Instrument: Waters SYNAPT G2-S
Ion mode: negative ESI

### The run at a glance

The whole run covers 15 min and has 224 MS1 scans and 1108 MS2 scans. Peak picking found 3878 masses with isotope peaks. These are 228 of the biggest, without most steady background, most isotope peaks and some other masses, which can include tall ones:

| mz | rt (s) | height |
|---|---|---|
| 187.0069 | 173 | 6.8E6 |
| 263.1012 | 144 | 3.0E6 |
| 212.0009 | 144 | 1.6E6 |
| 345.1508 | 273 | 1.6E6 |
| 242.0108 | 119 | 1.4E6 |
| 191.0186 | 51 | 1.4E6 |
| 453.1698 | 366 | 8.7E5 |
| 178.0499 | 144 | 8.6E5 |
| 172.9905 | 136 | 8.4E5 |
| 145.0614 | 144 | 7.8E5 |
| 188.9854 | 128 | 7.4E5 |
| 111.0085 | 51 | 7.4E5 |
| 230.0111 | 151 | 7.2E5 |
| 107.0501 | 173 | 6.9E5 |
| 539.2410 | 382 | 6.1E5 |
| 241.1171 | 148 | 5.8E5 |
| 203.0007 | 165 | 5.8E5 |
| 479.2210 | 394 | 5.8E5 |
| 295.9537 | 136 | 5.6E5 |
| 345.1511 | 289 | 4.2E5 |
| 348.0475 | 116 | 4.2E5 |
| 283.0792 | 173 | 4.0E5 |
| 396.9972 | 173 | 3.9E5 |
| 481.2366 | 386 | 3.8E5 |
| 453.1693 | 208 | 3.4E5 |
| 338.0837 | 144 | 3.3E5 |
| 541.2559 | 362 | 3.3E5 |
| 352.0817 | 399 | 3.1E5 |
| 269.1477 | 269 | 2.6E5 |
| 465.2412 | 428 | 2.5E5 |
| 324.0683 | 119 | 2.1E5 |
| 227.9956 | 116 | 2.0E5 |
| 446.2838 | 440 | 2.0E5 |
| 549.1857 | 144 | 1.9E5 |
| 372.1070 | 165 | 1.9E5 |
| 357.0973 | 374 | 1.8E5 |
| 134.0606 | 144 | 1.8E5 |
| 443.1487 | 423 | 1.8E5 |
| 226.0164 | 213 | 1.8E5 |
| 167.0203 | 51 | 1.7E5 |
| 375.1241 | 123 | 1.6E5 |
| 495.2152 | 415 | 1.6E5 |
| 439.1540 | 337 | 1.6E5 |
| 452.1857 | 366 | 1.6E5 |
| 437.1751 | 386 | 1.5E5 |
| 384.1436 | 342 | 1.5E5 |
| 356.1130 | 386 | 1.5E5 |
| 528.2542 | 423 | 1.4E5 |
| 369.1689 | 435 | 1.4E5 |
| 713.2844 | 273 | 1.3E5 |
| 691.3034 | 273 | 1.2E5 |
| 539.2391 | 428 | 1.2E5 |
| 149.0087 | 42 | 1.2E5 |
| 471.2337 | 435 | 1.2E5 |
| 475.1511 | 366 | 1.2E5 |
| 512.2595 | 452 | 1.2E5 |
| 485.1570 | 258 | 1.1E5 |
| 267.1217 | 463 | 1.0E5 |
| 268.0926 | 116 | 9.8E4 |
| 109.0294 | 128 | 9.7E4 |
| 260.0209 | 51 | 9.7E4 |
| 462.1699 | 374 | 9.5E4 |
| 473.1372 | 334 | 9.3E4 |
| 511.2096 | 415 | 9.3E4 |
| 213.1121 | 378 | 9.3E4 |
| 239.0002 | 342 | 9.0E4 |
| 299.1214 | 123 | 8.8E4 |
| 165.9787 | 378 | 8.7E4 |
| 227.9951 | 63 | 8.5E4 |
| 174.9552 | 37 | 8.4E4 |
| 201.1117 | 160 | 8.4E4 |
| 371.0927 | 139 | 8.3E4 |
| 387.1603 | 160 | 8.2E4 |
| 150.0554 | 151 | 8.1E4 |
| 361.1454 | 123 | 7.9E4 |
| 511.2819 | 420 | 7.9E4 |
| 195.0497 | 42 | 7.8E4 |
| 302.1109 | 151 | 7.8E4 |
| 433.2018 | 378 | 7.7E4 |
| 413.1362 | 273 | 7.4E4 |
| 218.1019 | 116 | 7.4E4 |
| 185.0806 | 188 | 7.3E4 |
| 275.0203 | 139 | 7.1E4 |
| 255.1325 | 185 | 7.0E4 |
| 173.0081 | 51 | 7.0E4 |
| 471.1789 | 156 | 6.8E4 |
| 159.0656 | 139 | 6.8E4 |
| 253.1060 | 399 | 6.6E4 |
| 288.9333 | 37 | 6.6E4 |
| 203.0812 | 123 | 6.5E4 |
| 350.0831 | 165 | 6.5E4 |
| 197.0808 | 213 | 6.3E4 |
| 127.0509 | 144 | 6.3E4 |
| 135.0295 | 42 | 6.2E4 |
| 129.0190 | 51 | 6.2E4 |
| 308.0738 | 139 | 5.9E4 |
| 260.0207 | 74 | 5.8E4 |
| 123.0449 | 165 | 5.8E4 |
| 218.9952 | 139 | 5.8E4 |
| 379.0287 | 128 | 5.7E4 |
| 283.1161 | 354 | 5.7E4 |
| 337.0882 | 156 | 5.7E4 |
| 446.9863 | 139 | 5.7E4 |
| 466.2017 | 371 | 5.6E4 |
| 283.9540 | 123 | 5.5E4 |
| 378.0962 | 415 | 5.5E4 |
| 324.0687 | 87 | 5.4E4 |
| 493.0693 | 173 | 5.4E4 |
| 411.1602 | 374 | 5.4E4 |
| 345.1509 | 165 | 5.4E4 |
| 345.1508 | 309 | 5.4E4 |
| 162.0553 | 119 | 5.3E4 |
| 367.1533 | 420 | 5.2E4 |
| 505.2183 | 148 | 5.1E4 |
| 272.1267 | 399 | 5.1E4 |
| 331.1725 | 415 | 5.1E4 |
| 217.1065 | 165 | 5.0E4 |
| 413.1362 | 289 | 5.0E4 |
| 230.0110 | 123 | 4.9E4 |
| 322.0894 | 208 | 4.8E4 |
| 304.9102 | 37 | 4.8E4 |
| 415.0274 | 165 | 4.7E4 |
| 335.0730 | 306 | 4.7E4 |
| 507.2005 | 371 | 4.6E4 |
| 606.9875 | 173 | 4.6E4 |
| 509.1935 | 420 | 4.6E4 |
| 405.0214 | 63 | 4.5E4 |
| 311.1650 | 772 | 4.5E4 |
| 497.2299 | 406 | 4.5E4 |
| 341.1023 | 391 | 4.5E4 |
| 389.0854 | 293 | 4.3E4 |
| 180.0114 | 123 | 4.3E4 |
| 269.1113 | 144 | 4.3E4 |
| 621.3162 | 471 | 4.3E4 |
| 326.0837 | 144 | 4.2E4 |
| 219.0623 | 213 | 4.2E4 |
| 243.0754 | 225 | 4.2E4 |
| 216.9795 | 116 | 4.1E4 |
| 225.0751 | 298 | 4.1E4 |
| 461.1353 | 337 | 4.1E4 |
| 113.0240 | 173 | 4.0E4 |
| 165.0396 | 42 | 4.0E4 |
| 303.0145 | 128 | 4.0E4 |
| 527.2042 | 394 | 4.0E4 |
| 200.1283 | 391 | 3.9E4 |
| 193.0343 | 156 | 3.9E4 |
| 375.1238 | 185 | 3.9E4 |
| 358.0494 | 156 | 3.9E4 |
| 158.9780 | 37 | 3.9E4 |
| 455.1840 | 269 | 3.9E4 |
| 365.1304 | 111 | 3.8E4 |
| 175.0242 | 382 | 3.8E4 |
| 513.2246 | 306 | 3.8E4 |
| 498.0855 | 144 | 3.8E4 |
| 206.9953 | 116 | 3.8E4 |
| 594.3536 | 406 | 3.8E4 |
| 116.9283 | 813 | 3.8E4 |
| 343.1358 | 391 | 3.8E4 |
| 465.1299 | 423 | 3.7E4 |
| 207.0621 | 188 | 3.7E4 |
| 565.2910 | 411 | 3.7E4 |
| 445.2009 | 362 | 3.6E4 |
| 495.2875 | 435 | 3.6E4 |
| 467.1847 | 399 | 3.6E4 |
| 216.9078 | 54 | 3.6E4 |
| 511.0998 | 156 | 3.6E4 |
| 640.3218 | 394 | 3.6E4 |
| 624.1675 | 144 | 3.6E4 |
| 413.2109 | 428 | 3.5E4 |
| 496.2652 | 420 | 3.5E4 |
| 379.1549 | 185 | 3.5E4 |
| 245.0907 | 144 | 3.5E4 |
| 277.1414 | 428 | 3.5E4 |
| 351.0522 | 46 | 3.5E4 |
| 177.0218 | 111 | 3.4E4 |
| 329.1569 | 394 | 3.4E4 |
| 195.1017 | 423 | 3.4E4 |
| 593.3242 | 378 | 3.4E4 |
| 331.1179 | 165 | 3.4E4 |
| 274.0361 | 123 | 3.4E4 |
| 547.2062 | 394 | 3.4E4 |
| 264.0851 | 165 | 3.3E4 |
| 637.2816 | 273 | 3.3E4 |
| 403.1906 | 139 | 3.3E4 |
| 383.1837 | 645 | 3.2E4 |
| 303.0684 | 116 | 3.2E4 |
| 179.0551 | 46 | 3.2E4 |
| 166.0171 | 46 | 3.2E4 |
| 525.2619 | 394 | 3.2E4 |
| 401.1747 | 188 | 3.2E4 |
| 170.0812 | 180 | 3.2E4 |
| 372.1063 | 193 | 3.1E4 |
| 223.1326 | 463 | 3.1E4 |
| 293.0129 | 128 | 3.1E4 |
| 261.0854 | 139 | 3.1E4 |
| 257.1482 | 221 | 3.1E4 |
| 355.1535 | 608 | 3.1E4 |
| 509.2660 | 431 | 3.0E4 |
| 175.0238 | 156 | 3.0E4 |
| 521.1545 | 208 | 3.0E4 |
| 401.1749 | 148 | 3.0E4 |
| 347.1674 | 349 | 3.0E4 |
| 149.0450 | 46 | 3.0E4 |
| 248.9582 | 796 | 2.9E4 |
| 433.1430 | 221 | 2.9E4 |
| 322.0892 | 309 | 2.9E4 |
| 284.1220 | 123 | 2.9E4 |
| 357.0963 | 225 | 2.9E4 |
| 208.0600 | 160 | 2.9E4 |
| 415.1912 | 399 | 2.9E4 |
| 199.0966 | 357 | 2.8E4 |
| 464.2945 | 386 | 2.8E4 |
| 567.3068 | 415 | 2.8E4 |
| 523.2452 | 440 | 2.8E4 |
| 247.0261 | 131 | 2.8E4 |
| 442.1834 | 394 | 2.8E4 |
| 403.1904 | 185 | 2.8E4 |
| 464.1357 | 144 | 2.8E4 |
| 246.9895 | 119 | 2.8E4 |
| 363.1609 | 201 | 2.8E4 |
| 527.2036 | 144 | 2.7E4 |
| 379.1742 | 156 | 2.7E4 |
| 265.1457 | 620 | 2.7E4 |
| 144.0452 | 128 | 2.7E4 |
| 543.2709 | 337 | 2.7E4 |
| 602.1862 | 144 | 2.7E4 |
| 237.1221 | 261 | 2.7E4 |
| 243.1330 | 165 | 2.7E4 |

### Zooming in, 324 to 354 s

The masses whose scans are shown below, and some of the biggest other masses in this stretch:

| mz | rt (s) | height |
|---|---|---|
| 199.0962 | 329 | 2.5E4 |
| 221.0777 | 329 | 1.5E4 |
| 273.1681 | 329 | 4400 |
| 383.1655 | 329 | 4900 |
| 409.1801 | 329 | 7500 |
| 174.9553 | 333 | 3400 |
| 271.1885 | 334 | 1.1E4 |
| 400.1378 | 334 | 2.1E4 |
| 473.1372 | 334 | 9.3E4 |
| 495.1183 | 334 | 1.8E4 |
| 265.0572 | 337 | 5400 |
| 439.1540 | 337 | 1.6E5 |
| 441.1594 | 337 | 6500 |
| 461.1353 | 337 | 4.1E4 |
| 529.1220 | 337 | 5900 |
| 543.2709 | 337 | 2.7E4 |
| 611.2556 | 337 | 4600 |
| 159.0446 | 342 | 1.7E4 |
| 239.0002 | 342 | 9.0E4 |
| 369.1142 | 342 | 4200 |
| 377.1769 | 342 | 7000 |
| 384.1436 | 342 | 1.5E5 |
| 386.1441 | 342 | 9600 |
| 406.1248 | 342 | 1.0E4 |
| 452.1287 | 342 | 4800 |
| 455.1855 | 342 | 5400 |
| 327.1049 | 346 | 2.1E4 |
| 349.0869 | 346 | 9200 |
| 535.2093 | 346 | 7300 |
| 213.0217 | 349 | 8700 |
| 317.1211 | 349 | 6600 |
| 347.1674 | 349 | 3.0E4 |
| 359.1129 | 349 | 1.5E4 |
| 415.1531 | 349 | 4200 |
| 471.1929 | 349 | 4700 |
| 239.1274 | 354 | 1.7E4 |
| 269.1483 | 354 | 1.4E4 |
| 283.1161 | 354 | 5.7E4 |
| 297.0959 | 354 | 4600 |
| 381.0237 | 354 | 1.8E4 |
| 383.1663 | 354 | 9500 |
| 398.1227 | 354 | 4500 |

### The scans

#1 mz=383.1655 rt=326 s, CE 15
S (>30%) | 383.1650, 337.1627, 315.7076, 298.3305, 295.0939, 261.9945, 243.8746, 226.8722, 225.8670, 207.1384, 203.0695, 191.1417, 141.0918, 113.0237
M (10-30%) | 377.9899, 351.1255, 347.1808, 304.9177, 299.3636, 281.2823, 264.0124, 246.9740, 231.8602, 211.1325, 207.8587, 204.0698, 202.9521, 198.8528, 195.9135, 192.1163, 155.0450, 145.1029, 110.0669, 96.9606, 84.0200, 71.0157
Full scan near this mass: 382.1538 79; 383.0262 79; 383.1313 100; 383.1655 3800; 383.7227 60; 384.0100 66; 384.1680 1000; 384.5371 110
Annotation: Precursor loses CH2O2 to 337.1627.

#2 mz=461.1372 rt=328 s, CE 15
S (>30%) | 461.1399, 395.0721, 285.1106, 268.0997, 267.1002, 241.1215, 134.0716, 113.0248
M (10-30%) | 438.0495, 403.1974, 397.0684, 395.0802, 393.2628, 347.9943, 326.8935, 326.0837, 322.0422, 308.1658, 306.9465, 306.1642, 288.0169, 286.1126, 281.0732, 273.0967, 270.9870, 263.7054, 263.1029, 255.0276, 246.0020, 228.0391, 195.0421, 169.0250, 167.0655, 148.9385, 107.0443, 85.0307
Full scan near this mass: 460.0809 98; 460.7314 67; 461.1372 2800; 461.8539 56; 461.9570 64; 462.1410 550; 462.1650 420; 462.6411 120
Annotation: Precursor loses C6H12O6 to 281.0732.

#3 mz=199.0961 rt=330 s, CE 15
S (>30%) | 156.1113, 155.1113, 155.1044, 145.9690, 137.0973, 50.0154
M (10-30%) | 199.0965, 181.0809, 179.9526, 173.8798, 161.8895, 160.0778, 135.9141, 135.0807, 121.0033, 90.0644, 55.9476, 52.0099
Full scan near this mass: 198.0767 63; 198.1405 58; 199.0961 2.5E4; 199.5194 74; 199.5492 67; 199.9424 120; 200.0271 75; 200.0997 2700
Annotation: The ion is C10H15O4-. This scan alone may not settle the call. Much of the strong signal is not assigned to this ion.

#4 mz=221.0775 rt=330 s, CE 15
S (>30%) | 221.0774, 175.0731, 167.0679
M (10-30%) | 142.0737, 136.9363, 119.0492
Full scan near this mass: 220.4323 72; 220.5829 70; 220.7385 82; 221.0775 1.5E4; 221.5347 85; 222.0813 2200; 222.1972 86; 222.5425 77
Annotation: Ranked ion formulas (unconfirmed): C10H12F3O2-, score 0.66. Assuming C10H12F3O2-: assigned product ions: 175.0731 C9H10F3-, 119.0492 C8H7O-. Precursor loses CH2O2 to 175.0731.

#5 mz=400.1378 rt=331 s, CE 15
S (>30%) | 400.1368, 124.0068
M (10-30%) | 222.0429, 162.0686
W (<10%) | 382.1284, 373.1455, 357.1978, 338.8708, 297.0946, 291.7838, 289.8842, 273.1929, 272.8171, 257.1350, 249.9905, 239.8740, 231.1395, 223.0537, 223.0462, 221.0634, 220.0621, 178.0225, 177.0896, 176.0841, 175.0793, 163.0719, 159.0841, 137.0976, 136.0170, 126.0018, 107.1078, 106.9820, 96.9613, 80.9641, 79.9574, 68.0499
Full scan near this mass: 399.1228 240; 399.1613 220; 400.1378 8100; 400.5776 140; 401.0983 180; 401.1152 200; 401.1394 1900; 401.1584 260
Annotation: Ranked ion formulas (unconfirmed): C13H26N3O9S-, score 0.23. Precursor loses H2O to 382.1284.

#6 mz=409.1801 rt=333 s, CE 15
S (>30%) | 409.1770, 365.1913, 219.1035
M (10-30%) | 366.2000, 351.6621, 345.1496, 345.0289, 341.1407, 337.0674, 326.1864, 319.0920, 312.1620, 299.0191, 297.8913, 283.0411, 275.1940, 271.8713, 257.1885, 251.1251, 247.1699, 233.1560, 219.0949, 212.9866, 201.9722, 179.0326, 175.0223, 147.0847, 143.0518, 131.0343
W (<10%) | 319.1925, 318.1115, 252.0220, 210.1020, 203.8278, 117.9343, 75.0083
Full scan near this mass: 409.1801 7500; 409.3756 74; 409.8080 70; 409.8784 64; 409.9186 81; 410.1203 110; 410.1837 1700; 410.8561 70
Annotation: Precursor loses CO2 to 365.1913.

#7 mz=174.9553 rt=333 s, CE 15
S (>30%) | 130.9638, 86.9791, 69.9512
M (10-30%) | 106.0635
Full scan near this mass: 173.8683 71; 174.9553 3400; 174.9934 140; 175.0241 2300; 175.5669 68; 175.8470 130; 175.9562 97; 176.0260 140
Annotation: Tentative composition CH5O6P2-. This scan alone may not settle the call. Much of the strong signal is not assigned to this ion. The spectrum may be mixed.

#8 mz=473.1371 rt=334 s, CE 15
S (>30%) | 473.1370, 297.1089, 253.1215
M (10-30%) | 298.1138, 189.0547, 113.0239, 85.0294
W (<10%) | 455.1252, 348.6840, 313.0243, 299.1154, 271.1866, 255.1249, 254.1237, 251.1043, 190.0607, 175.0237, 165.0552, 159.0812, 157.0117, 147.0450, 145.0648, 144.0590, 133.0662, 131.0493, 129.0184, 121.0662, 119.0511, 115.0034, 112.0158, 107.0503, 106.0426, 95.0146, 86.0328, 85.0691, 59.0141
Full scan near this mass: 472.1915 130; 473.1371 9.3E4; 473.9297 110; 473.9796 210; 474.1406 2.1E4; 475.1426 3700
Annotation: Ranked ion formulas (unconfirmed): C24H26O8P-, score 0.67; C23H25N2O7S-, score 0.13; C19H25N2O12-, score 0.13. The first would be C24H27O8P as [M-H]-. Assuming C24H26O8P-: assigned ions: 165.0552 C9H9O3-, 145.0648 C10H9O-, 133.0662 C9H9O-, 121.0662 C8H9O-, 113.0239 C5H5O3-, 107.0503 C7H7O-, 85.0294 C4H5O2-.

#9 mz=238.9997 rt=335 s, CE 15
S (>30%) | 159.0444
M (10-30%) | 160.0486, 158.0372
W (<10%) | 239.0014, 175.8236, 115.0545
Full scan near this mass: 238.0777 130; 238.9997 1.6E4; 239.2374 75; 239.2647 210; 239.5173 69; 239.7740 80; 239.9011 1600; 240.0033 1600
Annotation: Tentative composition C8H8NaO5S-. Another ion of the same compound would help confirm this. Much of the strong signal is not assigned to this ion.

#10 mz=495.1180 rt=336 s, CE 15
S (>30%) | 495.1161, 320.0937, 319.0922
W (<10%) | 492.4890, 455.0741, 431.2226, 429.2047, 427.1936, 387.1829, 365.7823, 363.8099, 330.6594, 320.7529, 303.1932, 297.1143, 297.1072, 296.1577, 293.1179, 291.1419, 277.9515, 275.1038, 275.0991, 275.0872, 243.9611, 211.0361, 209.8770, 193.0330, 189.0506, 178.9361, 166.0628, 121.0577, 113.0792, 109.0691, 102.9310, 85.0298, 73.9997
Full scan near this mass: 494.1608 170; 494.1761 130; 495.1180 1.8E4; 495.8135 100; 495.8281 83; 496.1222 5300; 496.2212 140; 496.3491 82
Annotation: Tentative composition C22H23O13-. This scan alone may not settle the call. Much of the strong signal is not assigned to this ion.

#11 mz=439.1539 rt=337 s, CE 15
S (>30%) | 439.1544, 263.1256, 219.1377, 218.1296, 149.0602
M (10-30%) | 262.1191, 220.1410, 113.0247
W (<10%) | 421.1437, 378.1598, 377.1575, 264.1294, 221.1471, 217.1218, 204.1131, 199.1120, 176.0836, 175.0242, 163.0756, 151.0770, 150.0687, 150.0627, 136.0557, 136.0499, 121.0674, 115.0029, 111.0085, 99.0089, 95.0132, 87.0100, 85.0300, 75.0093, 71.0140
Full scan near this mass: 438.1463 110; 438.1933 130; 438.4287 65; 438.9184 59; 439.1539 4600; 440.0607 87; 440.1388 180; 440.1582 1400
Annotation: No annotation.

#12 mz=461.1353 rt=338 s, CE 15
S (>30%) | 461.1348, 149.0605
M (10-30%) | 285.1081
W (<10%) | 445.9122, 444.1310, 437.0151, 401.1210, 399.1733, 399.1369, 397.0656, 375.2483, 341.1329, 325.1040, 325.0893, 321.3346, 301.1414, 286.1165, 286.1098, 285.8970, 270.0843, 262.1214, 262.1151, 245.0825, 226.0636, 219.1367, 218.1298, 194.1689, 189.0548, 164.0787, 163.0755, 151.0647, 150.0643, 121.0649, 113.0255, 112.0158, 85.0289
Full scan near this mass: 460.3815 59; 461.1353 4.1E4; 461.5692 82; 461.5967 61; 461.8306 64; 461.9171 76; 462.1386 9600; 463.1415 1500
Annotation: Ranked ion formulas (unconfirmed): C25H21N2O7-, score 0.32.

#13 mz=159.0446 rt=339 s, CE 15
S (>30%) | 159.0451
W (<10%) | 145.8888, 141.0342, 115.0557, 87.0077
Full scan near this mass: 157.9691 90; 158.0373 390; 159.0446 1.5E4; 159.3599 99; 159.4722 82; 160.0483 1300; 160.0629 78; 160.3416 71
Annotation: Likely formula C10H8O2 ([M-H]-, ion C10H7O2-).

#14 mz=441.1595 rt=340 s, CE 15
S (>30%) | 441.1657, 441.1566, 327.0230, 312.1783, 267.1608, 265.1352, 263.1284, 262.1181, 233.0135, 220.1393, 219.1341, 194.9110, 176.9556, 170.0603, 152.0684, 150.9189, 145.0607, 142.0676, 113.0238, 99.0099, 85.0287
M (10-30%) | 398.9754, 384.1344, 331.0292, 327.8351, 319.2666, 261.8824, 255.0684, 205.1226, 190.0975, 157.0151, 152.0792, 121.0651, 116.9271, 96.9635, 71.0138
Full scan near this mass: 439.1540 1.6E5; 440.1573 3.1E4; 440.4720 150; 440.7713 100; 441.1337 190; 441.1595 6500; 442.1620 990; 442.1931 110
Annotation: No annotation.

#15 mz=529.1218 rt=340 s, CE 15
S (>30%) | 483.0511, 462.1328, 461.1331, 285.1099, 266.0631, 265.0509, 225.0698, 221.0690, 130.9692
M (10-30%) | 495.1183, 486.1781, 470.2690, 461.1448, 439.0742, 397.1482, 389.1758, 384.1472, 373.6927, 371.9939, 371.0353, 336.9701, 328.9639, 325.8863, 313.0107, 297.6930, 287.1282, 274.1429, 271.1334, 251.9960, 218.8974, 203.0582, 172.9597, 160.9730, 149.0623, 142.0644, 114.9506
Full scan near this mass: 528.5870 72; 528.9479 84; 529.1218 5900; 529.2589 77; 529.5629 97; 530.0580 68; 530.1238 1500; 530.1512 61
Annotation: Unknown.

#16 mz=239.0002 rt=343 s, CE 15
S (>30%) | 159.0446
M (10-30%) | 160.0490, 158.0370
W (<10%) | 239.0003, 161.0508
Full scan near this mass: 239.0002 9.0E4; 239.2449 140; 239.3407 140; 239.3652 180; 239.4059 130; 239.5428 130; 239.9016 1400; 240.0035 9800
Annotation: Likely formula C10H8O5S ([M-H]-, ion C10H7O5S-). This scan alone may not settle the call.
Annotated peaks:
- 159.0446: C10H7O2- (loss of SO3)
- 239.0003: precursor

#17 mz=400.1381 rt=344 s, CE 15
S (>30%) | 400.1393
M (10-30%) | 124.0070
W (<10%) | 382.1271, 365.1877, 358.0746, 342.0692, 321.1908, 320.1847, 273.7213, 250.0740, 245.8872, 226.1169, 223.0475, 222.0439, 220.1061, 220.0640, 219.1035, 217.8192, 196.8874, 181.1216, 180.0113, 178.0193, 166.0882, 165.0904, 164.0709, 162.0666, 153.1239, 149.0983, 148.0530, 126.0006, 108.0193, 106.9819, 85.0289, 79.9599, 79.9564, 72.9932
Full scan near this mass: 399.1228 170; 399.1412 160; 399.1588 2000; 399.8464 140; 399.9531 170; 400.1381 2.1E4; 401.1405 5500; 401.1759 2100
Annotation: Ranked ion formulas (unconfirmed): C13H26N3O9S-, score 0.39. Precursor loses H2O to 382.1271.

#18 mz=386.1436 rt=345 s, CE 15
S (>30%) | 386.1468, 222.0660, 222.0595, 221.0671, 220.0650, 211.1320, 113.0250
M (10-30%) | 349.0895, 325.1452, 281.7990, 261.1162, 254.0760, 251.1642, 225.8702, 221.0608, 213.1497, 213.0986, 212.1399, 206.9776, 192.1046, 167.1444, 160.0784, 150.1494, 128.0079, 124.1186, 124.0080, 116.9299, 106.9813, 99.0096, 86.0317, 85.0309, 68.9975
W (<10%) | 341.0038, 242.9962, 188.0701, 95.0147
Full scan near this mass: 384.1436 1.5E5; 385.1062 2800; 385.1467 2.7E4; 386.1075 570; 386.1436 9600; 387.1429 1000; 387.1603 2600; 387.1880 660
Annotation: Not annotated.

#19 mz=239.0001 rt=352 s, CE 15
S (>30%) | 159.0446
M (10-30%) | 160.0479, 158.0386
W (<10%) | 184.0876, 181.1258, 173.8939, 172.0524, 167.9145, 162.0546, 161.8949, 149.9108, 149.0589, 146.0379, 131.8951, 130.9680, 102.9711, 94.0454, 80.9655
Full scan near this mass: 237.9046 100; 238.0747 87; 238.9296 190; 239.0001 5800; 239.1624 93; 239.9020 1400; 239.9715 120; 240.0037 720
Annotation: Likely formula C10H8O5S ([M-H]-, ion C10H7O5S-). This scan alone may not settle the call.
Annotated peaks:
- 159.0446: C10H7O2- (loss of SO3)

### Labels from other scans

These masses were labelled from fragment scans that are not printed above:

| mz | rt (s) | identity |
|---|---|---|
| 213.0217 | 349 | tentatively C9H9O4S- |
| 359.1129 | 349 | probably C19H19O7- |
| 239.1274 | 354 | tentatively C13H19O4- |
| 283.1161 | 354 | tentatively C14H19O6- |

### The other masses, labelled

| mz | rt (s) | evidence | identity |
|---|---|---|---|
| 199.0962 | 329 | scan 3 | probably C10H15O4- (the spectrum may be mixed) |
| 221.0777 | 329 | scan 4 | no label |
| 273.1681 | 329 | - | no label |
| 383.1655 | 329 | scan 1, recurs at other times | no label (perhaps background, or a peak's tail) |
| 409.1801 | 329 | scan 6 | no label |
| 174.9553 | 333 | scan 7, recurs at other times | tentatively CH5O6P2- (the spectrum may be mixed) (perhaps background, or a peak's tail) |
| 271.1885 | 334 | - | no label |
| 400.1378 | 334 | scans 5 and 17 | no label |
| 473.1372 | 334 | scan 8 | no label |
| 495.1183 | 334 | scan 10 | tentatively C22H23O13- (the spectrum may be mixed) |
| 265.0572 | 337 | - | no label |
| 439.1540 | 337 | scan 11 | no label |
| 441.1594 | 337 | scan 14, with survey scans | probably an isotope peak of 439.1540 |
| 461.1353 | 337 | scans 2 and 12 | no label |
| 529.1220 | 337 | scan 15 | no label |
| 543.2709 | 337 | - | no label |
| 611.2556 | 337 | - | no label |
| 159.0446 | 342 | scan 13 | probably C10H8O2 [M-H]- |
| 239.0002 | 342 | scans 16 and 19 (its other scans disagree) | probably C10H8O5S [M-H]- |
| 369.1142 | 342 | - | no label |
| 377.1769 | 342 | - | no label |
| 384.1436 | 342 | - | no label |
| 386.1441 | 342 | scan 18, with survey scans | probably an isotope peak of 384.1436 |
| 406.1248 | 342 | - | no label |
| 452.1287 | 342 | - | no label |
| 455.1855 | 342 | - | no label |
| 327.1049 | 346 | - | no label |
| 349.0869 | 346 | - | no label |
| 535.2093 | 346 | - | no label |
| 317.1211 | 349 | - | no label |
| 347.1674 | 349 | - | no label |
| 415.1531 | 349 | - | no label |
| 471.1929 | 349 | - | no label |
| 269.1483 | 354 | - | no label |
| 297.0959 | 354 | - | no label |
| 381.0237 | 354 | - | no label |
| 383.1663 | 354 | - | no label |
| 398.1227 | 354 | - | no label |